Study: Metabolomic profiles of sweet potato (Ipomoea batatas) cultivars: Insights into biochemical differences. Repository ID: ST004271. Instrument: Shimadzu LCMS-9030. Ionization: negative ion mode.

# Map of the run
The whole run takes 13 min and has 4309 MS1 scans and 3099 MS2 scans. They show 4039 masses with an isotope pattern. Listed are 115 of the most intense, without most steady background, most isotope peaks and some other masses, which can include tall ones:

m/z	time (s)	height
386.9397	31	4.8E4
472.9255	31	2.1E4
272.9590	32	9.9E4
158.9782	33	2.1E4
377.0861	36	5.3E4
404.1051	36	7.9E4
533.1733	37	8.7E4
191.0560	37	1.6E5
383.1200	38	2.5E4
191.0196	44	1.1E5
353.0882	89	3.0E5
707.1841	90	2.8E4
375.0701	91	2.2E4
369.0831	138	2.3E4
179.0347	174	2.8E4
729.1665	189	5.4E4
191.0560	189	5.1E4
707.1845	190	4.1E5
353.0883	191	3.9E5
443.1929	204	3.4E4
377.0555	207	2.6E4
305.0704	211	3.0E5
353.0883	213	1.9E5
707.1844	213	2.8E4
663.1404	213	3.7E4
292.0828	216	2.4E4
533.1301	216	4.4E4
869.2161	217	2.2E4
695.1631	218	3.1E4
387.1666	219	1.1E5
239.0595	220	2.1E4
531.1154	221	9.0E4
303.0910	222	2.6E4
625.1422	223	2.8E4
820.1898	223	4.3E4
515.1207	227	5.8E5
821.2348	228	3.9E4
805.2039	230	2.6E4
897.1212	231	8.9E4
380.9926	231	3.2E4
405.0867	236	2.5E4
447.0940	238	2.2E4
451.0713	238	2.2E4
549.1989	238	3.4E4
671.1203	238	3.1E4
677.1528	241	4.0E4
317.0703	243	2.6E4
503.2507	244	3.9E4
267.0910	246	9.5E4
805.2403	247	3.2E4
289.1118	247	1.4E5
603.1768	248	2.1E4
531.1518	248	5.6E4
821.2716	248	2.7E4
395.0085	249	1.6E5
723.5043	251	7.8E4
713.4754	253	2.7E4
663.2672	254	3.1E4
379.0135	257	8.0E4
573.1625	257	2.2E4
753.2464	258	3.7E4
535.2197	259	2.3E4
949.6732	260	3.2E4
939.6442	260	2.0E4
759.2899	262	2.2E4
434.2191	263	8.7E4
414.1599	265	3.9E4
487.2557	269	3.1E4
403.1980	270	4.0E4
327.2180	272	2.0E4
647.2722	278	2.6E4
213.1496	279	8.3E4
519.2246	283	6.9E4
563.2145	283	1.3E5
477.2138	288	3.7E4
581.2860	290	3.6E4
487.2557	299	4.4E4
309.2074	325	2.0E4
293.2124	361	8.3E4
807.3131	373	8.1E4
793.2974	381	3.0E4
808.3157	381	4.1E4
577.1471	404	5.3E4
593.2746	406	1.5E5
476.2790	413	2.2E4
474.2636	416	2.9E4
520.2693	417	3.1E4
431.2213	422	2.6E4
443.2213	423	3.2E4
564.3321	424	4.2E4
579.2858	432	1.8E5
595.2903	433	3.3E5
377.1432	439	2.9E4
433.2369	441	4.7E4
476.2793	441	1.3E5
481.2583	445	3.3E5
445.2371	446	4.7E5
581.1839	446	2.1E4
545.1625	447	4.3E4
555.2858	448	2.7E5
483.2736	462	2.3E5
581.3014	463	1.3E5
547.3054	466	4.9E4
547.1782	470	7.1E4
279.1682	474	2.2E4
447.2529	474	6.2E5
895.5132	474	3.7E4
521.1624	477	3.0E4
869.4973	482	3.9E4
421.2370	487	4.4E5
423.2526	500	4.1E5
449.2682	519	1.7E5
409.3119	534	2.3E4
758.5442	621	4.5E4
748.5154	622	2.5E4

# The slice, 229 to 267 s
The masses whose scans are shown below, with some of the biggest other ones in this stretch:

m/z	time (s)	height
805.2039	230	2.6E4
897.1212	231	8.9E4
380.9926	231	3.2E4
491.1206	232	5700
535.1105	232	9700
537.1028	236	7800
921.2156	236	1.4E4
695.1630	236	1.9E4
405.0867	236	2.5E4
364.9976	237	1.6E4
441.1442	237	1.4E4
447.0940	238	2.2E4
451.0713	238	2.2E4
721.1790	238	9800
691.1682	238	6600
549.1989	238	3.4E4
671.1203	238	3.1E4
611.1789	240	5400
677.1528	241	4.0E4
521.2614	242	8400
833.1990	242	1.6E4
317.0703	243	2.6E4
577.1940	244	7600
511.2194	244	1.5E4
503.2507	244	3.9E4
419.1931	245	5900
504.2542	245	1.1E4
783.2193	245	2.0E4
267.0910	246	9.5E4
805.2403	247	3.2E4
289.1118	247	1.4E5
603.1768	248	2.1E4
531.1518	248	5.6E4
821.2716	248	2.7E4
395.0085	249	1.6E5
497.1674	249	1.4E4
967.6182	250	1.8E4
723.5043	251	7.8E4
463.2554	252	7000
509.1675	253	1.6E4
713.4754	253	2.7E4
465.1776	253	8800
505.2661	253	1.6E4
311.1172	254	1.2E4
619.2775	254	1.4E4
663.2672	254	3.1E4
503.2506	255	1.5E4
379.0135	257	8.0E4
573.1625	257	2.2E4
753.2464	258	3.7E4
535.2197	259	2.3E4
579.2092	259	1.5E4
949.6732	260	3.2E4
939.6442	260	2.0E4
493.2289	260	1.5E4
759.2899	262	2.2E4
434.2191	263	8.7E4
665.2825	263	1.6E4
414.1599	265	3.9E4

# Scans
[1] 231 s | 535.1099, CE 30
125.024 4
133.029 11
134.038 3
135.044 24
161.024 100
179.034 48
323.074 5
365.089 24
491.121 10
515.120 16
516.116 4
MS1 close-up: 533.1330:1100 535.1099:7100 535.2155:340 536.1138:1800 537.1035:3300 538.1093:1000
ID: Likely formula C24H24O14 ([M-H]-, ion C24H23O14-). (p = 0.96). Class: Cinnamic acids and derivatives.
Annotated peaks: 179.034: C9H7O4-; 161.024: C9H5O3-; 135.044: C8H7O2-; 133.029: C8H5O2-

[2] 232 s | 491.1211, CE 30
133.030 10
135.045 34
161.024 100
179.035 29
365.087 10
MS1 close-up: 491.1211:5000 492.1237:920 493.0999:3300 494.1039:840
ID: Likely formula C23H24O12 ([M-H]-, ion C23H23O12-). (p = 0.99). Class: Cinnamic acids and derivatives.
Annotated peaks: 365.087: C17H17O9-; 179.035: C9H7O4-; 161.024: C9H5O3-; 135.045: C8H7O2-; 133.030: C8H5O2-

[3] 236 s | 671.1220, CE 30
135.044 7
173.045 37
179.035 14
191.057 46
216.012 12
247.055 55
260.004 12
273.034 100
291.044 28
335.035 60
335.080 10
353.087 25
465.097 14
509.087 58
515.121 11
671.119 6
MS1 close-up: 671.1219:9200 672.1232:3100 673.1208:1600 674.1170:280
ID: Ranked ion formulas (unconfirmed): C26H27N2O19- 0.21.

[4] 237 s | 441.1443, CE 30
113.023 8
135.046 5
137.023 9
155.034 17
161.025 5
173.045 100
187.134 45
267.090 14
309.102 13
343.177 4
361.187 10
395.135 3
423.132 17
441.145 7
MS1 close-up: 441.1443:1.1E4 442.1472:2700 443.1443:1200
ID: Likely formula C17H30O11S ([M-H]-, ion C17H29O11S-). (p = 0.90). Class: Organooxygen compounds.
Annotated peaks: 441.145: precursor; 423.132: C17H27O10S-; 361.187: C17H29O8-; 309.102: C12H21O7S-; 267.090: C10H19O6S-; 187.134: C10H19O3-; 173.045: C7H9O5-; 161.025: C9H5O3-; 155.034: C7H7O4-; 135.046: C8H7O2-; 113.023: C5H5O3-

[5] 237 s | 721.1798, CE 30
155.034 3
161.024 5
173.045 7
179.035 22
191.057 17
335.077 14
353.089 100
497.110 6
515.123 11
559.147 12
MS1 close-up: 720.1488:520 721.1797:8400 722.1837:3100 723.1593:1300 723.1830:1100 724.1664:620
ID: Likely formula C36H34O16 ([M-H]-, ion C36H33O16-). (p = 0.92).
Annotated peaks: 559.147: C27H27O13-; 497.110: C25H21O11-; 353.089: C16H17O9-; 335.077: C16H15O8-; 191.057: C7H11O6-; 179.035: C9H7O4-; 173.045: C7H9O5-; 161.024: C9H5O3-

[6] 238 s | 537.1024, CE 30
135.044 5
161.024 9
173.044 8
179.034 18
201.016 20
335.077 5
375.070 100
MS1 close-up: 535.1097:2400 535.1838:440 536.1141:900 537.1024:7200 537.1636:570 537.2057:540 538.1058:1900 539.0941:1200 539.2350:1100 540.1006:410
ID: Likely 3,4-di-O-caffeoylquinic acid, O=C(C=Cc1ccc(O)c(O)c1)OC1CC(O)(C(=O)O)CC(O)C1OC(=O)C=Cc1ccc(O)c(O)c1 (C25H24O12, [M+Na-2H]-). (p = 0.74). Class: Organooxygen compounds. Another ion of the same compound would help confirm this.
Annotated peaks: 375.070: C16H16NaO9-; 335.077: C16H15O8-; 201.016: C9H6NaO4-; 179.034: C9H7O4- caffeate; 161.024: C9H5O3- (piece *C(=O)C=Cc1ccc(O)c(O)c1); 135.044: C8H7O2- (piece *C=Cc1ccc(O)c(O)c1)

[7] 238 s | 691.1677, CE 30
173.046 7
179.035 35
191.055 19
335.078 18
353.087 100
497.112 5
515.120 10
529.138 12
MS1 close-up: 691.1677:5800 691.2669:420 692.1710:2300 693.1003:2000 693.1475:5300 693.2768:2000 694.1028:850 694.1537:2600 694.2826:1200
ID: Likely formula C35H32O15 ([M-H]-, ion C35H31O15-). (p = 0.99). Class: Organooxygen compounds.
Annotated peaks: 515.120: C25H23O12-; 353.087: C16H17O9-; 191.055: C7H11O6-; 179.035: C9H7O4-; 173.046: C7H9O5-
Possible structures for C35H32O15 [M-H]- (probability): COc1cc(C=CC(=O)OC2C(OC(=O)C=Cc3ccc(O)c(O)c3)CC(O)(C(=O)O)CC2OC(=O)C=Cc2ccc(O)c(O)c2)ccc1O: 0.21; COC(=O)C1(O)CC(OC(=O)C=Cc2ccc(O)c(O)c2)C(OC(=O)C=Cc2ccc(O)c(O)c2)C(OC(=O)C=Cc2ccc(O)c(O)c2)C1: 0.06; COc1cc(C=CC(=O)OC2CC(O)(C(=O)O)CC(OC(=O)C=Cc3ccc(O)c(O)c3)C2OC(=O)C=Cc2ccc(O)c(O)c2)ccc1O (in silico): 0.06; none of these: 0.67

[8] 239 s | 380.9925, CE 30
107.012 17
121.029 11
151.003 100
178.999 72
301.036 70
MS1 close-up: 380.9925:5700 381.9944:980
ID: [M-H]- of C15H10O10S; a weak lead is quercetin 3'-sulfate, O=c1c(O)c(-c2ccc(O)c(OS(=O)(=O)O)c2)oc2cc(O)cc(O)c12 or something close to it. (p = 0.52). Class: Flavonoids.
Annotated peaks: 301.036: C15H9O7-; 121.029: C7H5O2-

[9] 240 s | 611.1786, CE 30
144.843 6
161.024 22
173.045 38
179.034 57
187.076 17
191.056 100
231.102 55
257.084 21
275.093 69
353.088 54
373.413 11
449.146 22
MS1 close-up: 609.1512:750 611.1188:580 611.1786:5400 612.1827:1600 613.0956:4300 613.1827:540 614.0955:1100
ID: Ion formula C31H31O13-; adduct and structure open. (p = 0.96).
Annotated peaks: 449.146: C22H25O10-; 353.088: C16H17O9-; 275.093: C15H15O5-; 231.102: C14H15O3-; 191.056: C7H11O6-; 187.076: C12H11O2-; 179.034: C9H7O4-; 173.045: C7H9O5-; 161.024: C9H5O3-

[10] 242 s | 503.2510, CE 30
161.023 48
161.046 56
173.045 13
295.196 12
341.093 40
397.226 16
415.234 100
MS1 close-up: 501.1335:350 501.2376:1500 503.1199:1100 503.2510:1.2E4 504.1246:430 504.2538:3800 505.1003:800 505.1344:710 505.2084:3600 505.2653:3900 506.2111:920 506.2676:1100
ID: Likely formula C23H38O9 ([M+HCOO]-, ion C24H39O11-). (p = 0.80).
Annotated peaks: 415.234: C21H35O8-; 173.045: C7H9O5-; 161.046: C6H9O5-

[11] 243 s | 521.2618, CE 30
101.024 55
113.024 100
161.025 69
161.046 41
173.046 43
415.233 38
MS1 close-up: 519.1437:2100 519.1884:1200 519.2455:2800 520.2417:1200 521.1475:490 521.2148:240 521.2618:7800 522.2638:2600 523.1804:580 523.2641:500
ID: Ion formula C24H41O12-; adduct and structure open. (p = 0.99).
Annotated peaks: 415.233: C21H35O8-; 173.046: C7H9O5-; 161.046: C6H9O5-; 161.025: C9H5O3-; 113.024: C5H5O3-; 101.024: C4H5O3-

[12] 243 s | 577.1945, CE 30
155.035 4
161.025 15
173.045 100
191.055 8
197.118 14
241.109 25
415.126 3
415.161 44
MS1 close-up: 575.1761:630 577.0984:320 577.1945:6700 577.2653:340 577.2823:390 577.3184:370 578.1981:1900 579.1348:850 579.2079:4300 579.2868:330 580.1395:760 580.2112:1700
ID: Likely formula C28H34O13 ([M-H]-, ion C28H33O13-). (p = 0.84).
Annotated peaks: 415.161: C19H27O10-; 241.109: C12H17O5-; 197.118: C11H17O3-; 191.055: C7H11O6-; 173.045: C7H9O5-; 161.025: C9H5O3-; 155.035: C7H7O4-

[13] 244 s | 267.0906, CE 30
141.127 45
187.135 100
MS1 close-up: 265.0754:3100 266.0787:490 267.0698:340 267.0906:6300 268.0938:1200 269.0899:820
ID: Best ion formula, uncertain: C10H19O6S-. A better scan would help confirm this.

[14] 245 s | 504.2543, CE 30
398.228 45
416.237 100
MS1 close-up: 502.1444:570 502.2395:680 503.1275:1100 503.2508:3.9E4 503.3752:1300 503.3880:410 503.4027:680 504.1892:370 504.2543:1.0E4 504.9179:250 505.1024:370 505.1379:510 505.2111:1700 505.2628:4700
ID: Best ion formula, uncertain: C24H39O11-. What was isolated is the M+1 isotope of that ion.

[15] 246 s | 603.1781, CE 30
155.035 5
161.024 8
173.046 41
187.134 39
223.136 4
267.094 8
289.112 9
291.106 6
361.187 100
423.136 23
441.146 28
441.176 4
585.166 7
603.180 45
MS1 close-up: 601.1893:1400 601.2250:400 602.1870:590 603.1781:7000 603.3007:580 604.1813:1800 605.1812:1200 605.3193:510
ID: Best ion formula, uncertain: C26H35O14S-. (p = 0.83).
Annotated peaks: 603.180: precursor; 585.166: C26H33O13S-; 361.187: C17H29O8-; 291.106: C16H19O3S-; 289.112: C13H21O5S-; 223.136: C10H23O3S-; 187.134: C10H19O3-; 173.046: C7H9O5-; 161.024: C9H5O3-; 155.035: C7H7O4-

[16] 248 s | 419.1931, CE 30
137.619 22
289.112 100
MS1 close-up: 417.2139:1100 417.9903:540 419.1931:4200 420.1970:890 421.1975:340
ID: Ion formula C19H31O10-; adduct and structure open. A better scan would help confirm this.

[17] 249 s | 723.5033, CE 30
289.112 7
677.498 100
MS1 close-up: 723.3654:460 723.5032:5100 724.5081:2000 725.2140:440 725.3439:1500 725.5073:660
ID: No annotation.

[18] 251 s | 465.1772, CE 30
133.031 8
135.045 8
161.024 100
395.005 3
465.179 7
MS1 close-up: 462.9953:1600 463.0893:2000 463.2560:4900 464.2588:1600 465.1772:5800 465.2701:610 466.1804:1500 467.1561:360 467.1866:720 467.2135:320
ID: Likely formula C23H30O10 ([M-H]-, ion C23H29O10-). (p = 0.82). Class: Cinnamic acids and derivatives.
Annotated peaks: 465.179: precursor; 161.024: C9H5O3-; 135.045: C8H7O2-

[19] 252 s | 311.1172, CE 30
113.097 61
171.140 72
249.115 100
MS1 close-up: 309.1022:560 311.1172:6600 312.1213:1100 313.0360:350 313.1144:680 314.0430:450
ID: Best ion formula, uncertain: C12H23O7S-. A better scan would help confirm this.

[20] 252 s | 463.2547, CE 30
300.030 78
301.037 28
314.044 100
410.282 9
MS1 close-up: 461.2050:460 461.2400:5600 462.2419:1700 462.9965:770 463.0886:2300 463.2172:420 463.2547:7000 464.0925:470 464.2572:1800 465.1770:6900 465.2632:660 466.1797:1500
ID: Best ion formula, uncertain: C22H39O10-. A better scan would help confirm this. Some main peaks are unassigned, so the spectrum may be mixed.

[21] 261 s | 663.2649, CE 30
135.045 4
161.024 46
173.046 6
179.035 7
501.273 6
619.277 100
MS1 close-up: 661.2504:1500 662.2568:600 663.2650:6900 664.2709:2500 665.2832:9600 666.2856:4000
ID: Best ion formula, uncertain: C33H43O14-. (p = 0.80).
Annotated peaks: 619.277: C32H43O12-; 179.035: C9H7O4-; 173.046: C7H9O5-; 161.024: C9H5O3-; 135.045: C8H7O2-

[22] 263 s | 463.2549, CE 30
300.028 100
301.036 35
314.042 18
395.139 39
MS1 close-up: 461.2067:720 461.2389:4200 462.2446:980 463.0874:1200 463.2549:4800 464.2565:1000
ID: Best ion formula, uncertain: C22H39O10-. A better scan would help confirm this. Some main peaks are unassigned, so the spectrum may be mixed.

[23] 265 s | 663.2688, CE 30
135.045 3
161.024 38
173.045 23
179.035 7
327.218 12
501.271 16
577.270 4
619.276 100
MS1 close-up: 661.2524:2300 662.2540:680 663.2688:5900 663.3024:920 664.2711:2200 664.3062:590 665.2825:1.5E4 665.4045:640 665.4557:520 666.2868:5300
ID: Best ion formula, uncertain: C33H43O14-. (p = 0.80).
Annotated peaks: 619.276: C32H43O12-; 327.218: C18H31O5-; 179.035: C9H7O4-; 173.045: C7H9O5-; 161.024: C9H5O3-

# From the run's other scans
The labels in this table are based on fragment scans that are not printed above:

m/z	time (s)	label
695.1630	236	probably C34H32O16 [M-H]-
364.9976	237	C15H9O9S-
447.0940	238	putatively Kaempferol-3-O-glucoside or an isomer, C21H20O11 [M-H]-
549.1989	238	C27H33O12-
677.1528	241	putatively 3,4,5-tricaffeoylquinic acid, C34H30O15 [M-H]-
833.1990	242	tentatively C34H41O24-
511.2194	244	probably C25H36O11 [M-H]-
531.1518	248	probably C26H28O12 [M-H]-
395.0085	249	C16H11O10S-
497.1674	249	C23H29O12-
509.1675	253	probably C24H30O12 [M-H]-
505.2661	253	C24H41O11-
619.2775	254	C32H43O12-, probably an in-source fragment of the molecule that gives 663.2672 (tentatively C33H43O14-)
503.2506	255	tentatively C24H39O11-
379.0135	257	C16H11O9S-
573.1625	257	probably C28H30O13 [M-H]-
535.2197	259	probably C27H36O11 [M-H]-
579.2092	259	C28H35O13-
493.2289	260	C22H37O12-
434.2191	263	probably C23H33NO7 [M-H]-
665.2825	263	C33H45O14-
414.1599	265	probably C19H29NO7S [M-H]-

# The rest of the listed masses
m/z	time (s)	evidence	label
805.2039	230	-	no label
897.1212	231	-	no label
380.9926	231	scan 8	tentatively quercetin 3'-sulfate or an isomer, C15H10O10S [M-H]-
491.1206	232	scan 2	probably C23H24O12 [M-H]-
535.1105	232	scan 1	probably C24H24O14 [M-H]-
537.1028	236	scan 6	likely 3,4-di-O-caffeoylquinic acid, C25H24O12 [M+Na-2H]-
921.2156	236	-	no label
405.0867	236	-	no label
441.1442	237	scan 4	probably C17H30O11S [M-H]-
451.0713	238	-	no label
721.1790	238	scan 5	probably C36H34O16 [M-H]-
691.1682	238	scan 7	probably C35H32O15 [M-H]-
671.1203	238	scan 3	no label
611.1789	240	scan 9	C31H31O13-
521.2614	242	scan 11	C24H41O12-
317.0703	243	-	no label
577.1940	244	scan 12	probably C28H34O13 [M-H]-
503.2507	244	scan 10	probably C23H38O9 [M+HCOO]-
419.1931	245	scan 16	probably C19H31O10-
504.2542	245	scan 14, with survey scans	probably an isotope peak of 503.2507
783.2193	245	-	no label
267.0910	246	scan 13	tentatively C10H19O6S-
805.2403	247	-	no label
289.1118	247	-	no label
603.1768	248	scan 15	tentatively C26H35O14S-
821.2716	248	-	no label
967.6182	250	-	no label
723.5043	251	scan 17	no label
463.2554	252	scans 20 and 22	tentatively C22H39O10- (the spectrum may be mixed)
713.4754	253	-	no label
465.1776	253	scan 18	probably C23H30O10 [M-H]-
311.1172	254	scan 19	tentatively C12H23O7S-
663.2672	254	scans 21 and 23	tentatively C33H43O14-
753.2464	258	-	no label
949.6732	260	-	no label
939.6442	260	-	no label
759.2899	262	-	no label